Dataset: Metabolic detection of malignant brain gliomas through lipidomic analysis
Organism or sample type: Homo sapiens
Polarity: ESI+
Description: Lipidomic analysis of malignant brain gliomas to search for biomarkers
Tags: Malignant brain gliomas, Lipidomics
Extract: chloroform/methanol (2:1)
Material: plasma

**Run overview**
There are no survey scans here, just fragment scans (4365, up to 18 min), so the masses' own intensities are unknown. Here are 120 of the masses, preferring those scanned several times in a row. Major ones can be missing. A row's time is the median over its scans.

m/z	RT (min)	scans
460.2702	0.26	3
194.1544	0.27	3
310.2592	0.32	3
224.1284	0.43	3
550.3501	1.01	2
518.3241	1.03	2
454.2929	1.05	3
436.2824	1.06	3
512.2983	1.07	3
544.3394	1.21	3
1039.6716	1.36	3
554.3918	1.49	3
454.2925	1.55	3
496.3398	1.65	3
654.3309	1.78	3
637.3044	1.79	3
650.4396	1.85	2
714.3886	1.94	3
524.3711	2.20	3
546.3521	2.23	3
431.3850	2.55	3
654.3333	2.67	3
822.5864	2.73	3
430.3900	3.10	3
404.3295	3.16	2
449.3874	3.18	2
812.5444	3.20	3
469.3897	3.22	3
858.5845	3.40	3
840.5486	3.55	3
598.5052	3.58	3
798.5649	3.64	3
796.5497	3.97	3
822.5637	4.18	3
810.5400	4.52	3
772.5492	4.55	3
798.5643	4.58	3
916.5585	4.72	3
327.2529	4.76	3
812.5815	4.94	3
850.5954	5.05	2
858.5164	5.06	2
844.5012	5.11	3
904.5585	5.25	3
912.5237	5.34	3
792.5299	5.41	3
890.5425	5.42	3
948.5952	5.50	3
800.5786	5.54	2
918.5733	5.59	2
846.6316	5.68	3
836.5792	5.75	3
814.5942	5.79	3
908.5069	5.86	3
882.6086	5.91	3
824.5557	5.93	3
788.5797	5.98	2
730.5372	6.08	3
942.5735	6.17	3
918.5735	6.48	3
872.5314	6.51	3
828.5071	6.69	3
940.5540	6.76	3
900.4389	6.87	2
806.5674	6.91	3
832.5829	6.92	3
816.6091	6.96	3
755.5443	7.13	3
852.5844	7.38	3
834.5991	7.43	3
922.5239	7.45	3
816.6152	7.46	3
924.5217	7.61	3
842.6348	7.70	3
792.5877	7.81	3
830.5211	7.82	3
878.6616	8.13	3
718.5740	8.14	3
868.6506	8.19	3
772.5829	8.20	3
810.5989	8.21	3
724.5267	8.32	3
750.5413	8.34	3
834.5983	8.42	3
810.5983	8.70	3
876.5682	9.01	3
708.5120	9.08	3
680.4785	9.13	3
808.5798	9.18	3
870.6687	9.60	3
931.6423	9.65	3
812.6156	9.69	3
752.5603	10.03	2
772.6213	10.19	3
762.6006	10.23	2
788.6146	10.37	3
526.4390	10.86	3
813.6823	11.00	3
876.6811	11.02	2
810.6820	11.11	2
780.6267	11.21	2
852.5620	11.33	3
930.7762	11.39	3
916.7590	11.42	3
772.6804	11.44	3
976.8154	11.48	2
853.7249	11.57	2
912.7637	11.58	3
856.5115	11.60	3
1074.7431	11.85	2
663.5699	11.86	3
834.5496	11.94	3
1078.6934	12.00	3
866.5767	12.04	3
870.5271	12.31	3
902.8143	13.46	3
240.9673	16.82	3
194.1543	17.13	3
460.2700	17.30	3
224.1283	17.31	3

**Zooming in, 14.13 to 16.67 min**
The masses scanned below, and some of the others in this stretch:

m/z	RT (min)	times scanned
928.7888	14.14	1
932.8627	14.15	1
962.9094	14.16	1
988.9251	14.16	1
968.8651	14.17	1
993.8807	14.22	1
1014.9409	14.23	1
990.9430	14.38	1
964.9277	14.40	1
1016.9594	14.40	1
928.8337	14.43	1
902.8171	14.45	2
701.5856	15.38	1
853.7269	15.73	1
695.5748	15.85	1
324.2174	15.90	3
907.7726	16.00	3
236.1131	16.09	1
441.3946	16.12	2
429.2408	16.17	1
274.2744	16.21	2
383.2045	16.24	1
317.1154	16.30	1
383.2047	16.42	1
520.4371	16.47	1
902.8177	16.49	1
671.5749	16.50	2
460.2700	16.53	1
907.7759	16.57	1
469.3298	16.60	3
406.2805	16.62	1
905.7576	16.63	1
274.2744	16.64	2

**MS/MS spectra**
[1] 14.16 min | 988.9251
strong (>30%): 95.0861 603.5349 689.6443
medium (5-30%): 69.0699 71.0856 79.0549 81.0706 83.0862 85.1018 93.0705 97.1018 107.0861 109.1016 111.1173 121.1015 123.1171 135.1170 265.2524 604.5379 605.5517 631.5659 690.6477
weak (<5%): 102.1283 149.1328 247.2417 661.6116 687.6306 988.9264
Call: Lipid: TG 60:2 (C63H118O6, [M+NH4]+).
Peaks: 988.9264 precursor | 689.6443 C45H85O4+ | 687.6306 C45H83O4+ | 631.5659 C41H75O4+ | 605.5517 C39H73O4+ | 603.5349 C39H71O4+ | 265.2524 C18H33O+ | 149.1328 C11H17+ | 135.1170 C10H15+ | 123.1171 C9H15+ | 121.1015 C9H13+ | 111.1173 C8H15+ | 109.1016 C8H13+ | 107.0861 C8H11+ | 102.1283 C6H16N+ | 97.1018 C7H13+ | 95.0861 C7H11+ | 93.0705 C7H9+ | 85.1018 C6H13+ | 83.0862 C6H11+ | 81.0706 C6H9+ | 79.0549 C6H7+ | 71.0856 C5H11+ | 69.0699 C5H9+

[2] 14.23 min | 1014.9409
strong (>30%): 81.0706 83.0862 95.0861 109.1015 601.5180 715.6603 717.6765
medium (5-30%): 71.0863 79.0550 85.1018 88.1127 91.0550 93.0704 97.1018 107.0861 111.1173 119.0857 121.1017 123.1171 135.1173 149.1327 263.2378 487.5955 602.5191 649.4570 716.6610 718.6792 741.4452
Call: Composition C65H124NO6+; not identified further. Estimated probability 0.99. Likely class: Glycerolipids.
Peaks: 717.6765 C47H89O4+ | 715.6603 C47H87O4+ | 601.5180 C39H69O4+ | 263.2378 C18H31O+ | 149.1327 C11H17+ | 135.1173 C10H15+ | 123.1171 C9H15+ | 121.1017 C9H13+ | 119.0857 C9H11+ | 111.1173 C8H15+ | 109.1015 C8H13+ | 107.0861 C8H11+ | 97.1018 C7H13+ | 95.0861 C7H11+ | 93.0704 C7H9+ | 91.0550 C7H7+ | 85.1018 C6H13+ | 83.0862 C6H11+ | 81.0706 C6H9+ | 79.0550 C6H7+ | 71.0863 C5H11+

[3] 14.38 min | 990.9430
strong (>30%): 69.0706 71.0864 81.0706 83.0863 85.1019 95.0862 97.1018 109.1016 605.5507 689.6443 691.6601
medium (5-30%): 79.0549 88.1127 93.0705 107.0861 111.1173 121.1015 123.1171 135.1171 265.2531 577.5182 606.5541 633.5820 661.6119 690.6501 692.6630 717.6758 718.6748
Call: Composition C63H124NO6+; not identified further. Estimated probability 0.99.
Peaks: 718.6748 C46H88NO4+ | 717.6758 C47H89O4+ | 691.6601 C45H87O4+ | 689.6443 C45H85O4+ | 661.6119 C43H81O4+ | 633.5820 C41H77O4+ | 605.5507 C39H73O4+ | 577.5182 C37H69O4+ | 265.2531 C18H33O+ | 135.1171 C10H15+ | 123.1171 C9H15+ | 121.1015 C9H13+ | 111.1173 C8H15+ | 109.1016 C8H13+ | 107.0861 C8H11+ | 97.1018 C7H13+ | 95.0862 C7H11+ | 93.0705 C7H9+ | 85.1019 C6H13+ | 83.0863 C6H11+ | 81.0706 C6H9+ | 79.0549 C6H7+ | 71.0864 C5H11+ | 69.0706 C5H9+

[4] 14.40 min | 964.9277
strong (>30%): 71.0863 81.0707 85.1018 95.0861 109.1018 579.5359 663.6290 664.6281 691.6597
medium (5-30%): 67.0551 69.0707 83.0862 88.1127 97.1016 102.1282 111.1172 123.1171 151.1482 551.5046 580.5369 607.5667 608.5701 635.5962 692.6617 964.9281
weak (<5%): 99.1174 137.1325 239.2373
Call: Composition C61H122NO6+; not identified further. Estimated probability 0.98. Likely class: Glycerolipids.
Peaks: 964.9281 precursor | 691.6597 C45H87O4+ | 664.6281 C42H82NO4+ | 663.6290 C43H83O4+ | 635.5962 C41H79O4+ | 607.5667 C39H75O4+ | 579.5359 C37H71O4+ | 551.5046 C35H67O4+ | 239.2373 C16H31O+ | 151.1482 C11H19+ | 123.1171 C9H15+ | 111.1172 C8H15+ | 109.1018 C8H13+ | 97.1016 C7H13+ | 95.0861 C7H11+ | 85.1018 C6H13+ | 83.0862 C6H11+ | 81.0707 C6H9+ | 71.0863 C5H11+ | 69.0707 C5H9+ | 67.0551 C5H7+

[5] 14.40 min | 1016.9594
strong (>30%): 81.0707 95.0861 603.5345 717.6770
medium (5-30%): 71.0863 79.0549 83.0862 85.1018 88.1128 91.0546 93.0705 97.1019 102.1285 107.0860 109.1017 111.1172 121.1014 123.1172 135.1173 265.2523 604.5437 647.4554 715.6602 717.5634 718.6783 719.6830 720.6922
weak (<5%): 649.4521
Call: Composition C65H126NO6+; not identified further. Estimated probability 0.99. Likely class: Glycerolipids.
Peaks: 720.6922 C46H90NO4+ | 717.6770 C47H89O4+ | 715.6602 C47H87O4+ | 604.5437 C39H72O4+• | 603.5345 C39H71O4+ | 265.2523 C18H33O+ | 135.1173 C10H15+ | 123.1172 C9H15+ | 121.1014 C9H13+ | 111.1172 C8H15+ | 109.1017 C8H13+ | 107.0860 C8H11+ | 97.1019 C7H13+ | 95.0861 C7H11+ | 93.0705 C7H9+ | 91.0546 C7H7+ | 85.1018 C6H13+ | 83.0862 C6H11+ | 81.0707 C6H9+ | 79.0549 C6H7+ | 71.0863 C5H11+

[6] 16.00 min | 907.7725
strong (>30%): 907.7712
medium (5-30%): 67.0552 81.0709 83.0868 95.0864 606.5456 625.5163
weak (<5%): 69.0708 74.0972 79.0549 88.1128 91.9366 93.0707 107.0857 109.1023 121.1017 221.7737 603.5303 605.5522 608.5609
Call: Ion C57H104NaO6+, likely [M+Na]+ of C57H104O6; structure open. Estimated probability 0.92.
Peaks: 907.7712 precursor | 625.5163 C39H70NaO4+ | 603.5303 C37H72NaO4+ | 121.1017 C9H13+ | 109.1023 C8H13+ | 107.0857 C8H11+ | 95.0864 C7H11+ | 93.0707 C7H9+ | 83.0868 C6H11+ | 81.0709 C6H9+ | 79.0549 C6H7+ | 69.0708 C5H9+ | 67.0552 C5H7+

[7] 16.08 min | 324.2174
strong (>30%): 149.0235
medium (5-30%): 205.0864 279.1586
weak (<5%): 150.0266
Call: Tentatively 2-O-(3-methylbutyl) 1-O-pentyl benzene-1,2-dicarboxylate, CCCCCOC(=O)c1ccccc1C(=O)OCCC(C)C or a related isomer (C18H26O4, [M+NH4]+). Estimated probability 0.51. Likely class: Benzene and substituted derivatives.
Peaks: 279.1586 C16H23O4+ (C2H7N lost) | 149.0235 C8H5O3+

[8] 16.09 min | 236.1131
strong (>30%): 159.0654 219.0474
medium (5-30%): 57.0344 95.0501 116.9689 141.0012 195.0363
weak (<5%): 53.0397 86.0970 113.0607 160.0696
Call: Likely triacetin, CC(=O)OCC(COC(C)=O)OC(C)=O or a close isomer (C9H14O6, [M+NH4]+). Estimated probability 0.80.
Peaks: 159.0654 C7H11O4+ (C2H7NO2 lost) | 95.0501 C6H7O+ | 57.0344 C3H5O+
Candidates for C9H14O6 [M+NH4]+, with the chance of each: triacetin, CC(=O)OCC(COC(C)=O)OC(C)=O, p=0.40 | 1,1-diacetyloxypropan-2-yl acetate, CC(=O)OC(C)C(OC(C)=O)OC(C)=O, p=0.04 | something else, p=0.56

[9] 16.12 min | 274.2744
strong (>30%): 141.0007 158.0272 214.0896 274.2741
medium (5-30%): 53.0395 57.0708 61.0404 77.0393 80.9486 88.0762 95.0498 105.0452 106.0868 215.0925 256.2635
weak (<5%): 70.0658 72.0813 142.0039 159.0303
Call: Composition C16H36NO2+; not identified further. Much of the strong signal is not assigned to this ion.

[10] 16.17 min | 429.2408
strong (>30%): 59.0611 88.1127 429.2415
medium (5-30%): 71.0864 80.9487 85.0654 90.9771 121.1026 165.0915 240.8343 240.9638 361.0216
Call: Tentative formulas, best first: C21H37N2O5S+ 0.13; C24H34ClN4O+ 0.09. By mass alone: 121.1026 C9H13+, 88.1127 C5H14N+, 71.0864 C5H11+, 59.0611 C2H7N2+.

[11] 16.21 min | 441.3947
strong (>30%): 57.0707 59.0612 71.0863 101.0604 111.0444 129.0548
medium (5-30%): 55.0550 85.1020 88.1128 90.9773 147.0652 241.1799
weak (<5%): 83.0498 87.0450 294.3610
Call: Ion C27H53O4+, likely [M+H]+ of C27H52O4; structure open. Estimated probability 0.90. Likely class: Fatty Acyls.
Peaks: 241.1799 C14H25O3+ | 147.0652 C6H11O4+ | 129.0548 C6H9O3+ | 111.0444 C6H7O2+ | 101.0604 C5H9O2+ | 85.1020 C6H13+ | 83.0498 C5H7O+ | 71.0863 C5H11+ | 57.0707 C4H9+ | 55.0550 C4H7+
Candidates for C27H52O4 [M+H]+, with the chance of each: CCCCCCCCCCCCCOC(=O)CCCCC(=O)OCCCCCCCC (in silico), p=0.14 | something else, p=0.86

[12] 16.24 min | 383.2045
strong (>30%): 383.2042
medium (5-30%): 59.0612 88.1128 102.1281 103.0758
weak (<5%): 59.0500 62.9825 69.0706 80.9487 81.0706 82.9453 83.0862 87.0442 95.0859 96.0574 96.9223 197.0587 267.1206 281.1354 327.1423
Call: Ion formula probably C18H32NaO7+. Estimated probability 0.72.
Peaks: 383.2042 precursor | 327.1423 C14H24NaO7+ (C4H8 lost) | 281.1354 C13H22NaO5+ | 267.1206 C12H20NaO5+ | 103.0758 C5H11O2+ | 95.0859 C7H11+ | 87.0442 C4H7O2+ | 83.0862 C6H11+ | 81.0706 C6H9+ | 69.0706 C5H9+ | 59.0500 C3H7O+

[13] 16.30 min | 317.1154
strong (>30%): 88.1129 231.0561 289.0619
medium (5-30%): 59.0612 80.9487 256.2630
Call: By mass alone: 88.1129 C5H14N+, 59.0612 C2H7N2+.

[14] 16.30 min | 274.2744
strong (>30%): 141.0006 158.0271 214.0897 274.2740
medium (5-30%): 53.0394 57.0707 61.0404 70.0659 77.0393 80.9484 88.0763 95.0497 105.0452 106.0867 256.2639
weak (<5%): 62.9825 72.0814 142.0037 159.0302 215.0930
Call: Composition C16H36NO2+; not identified further. Much of the strong signal is not assigned to this ion.

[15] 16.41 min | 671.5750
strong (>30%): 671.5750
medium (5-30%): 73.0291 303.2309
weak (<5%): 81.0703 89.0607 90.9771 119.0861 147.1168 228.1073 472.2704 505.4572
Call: Ion formula probably C45H76NaO2+. Estimated probability 0.50.
Peaks: 671.5750 precursor | 147.1168 C11H15+ | 119.0861 C9H11+ | 81.0703 C6H9+ | 73.0291 C3H5O2+

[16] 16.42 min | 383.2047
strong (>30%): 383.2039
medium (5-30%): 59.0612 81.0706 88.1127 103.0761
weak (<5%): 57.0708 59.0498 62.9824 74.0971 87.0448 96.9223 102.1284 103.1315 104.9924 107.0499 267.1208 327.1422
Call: [M+Na]+ of C18H32O7; best candidate, uncertain: Tributyl citrate, CCCCOC(=O)CC(O)(CC(=O)OCCCC)C(=O)OCCCC. Estimated probability 0.70.
Peaks: 383.2039 precursor | 327.1422 C14H24NaO7+ (C4H8 lost) | 267.1208 C12H20NaO5+ | 107.0499 C7H7O+ | 103.0761 C5H11O2+ | 87.0448 C4H7O2+ | 81.0706 C6H9+ | 59.0498 C3H7O+ | 57.0708 C4H9+
Candidates for C18H32O7 [M+Na]+, with the chance of each: Tributyl citrate, CCCCOC(=O)CC(O)(CC(=O)OCCCC)C(=O)OCCCC, p=0.70 | something else, p=0.30

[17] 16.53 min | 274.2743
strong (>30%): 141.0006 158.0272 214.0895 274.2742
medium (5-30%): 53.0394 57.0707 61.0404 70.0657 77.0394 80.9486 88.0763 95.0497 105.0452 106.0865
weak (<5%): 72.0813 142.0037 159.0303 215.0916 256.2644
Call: Composition C16H36NO2+; not identified further. Much of the strong signal is not assigned to this ion.

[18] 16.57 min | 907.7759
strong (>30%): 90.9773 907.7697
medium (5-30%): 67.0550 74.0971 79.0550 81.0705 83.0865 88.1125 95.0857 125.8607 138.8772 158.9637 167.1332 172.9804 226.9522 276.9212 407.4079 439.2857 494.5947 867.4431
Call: Ion formula probably C57H104NaO6+. A better scan would help confirm this.

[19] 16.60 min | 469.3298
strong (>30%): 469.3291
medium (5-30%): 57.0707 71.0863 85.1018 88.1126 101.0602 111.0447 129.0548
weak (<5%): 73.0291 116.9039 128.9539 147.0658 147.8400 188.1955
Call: By mass alone: 88.1126 C5H14N+, 85.1018 C6H13+, 73.0291 C3H5O2+, 71.0863 C5H11+, 57.0707 C4H9+.

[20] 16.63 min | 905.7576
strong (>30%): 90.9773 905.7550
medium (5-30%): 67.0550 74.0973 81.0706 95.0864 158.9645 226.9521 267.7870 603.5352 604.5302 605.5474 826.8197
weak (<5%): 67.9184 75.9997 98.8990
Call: Ion formula probably C59H101O6+.

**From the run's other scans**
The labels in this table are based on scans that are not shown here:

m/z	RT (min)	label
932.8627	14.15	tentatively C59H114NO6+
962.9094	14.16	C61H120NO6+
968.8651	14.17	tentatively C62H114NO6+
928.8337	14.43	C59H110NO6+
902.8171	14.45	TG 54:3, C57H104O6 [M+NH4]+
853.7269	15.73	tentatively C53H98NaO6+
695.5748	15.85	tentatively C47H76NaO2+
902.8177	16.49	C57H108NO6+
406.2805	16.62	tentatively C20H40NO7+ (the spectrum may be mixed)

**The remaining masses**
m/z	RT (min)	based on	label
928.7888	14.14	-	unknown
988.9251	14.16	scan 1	TG 60:2, C63H118O6 [M+NH4]+
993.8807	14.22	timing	probably [M+Na]+ of the molecule that gives 988.9251 (TG 60:2)
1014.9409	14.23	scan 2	C65H124NO6+
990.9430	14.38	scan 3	C63H124NO6+
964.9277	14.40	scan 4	C61H122NO6+
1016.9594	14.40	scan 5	C65H126NO6+
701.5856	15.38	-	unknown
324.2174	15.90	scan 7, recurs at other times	tentatively 2-O-(3-methylbutyl) 1-O-pentyl benzene-1,2-dicarboxylate or an isomer, C18H26O4 [M+NH4]+, usually a lab contaminant (perhaps background, or a peak's tail)
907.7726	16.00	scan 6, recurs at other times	probably C57H104O6 [M+Na]+ (perhaps background, or a peak's tail)
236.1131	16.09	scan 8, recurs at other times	likely triacetin or an isomer, C9H14O6 [M+NH4]+ (perhaps background, or a peak's tail)
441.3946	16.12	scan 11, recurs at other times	probably C27H52O4 [M+H]+ (perhaps background, or a peak's tail)
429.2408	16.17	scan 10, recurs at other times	unknown (perhaps background, or a peak's tail)
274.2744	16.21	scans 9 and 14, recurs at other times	probably C16H36NO2+ (the spectrum may be mixed) (perhaps background, or a peak's tail)
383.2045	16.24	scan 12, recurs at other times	tentatively C18H32NaO7+ (perhaps background, or a peak's tail)
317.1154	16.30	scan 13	unknown
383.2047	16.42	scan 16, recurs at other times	tentatively Tributyl citrate, C18H32O7 [M+Na]+, usually a lab contaminant (perhaps background, or a peak's tail)
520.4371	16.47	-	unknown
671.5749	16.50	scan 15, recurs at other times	tentatively C45H76NaO2+ (perhaps background, or a peak's tail)
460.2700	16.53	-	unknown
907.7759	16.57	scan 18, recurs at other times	tentatively C57H104NaO6+ (perhaps background, or a peak's tail)
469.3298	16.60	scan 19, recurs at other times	unknown (perhaps background, or a peak's tail)
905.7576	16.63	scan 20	tentatively C59H101O6+
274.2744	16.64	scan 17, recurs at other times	probably C16H36NO2+ (the spectrum may be mixed) (perhaps background, or a peak's tail)

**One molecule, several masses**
- At 14.16 min, 2 masses probably come from one molecule, TG 60:2 (C63H118O6): 988.9251 [M+NH4]+ and 993.8807 [M+Na]+.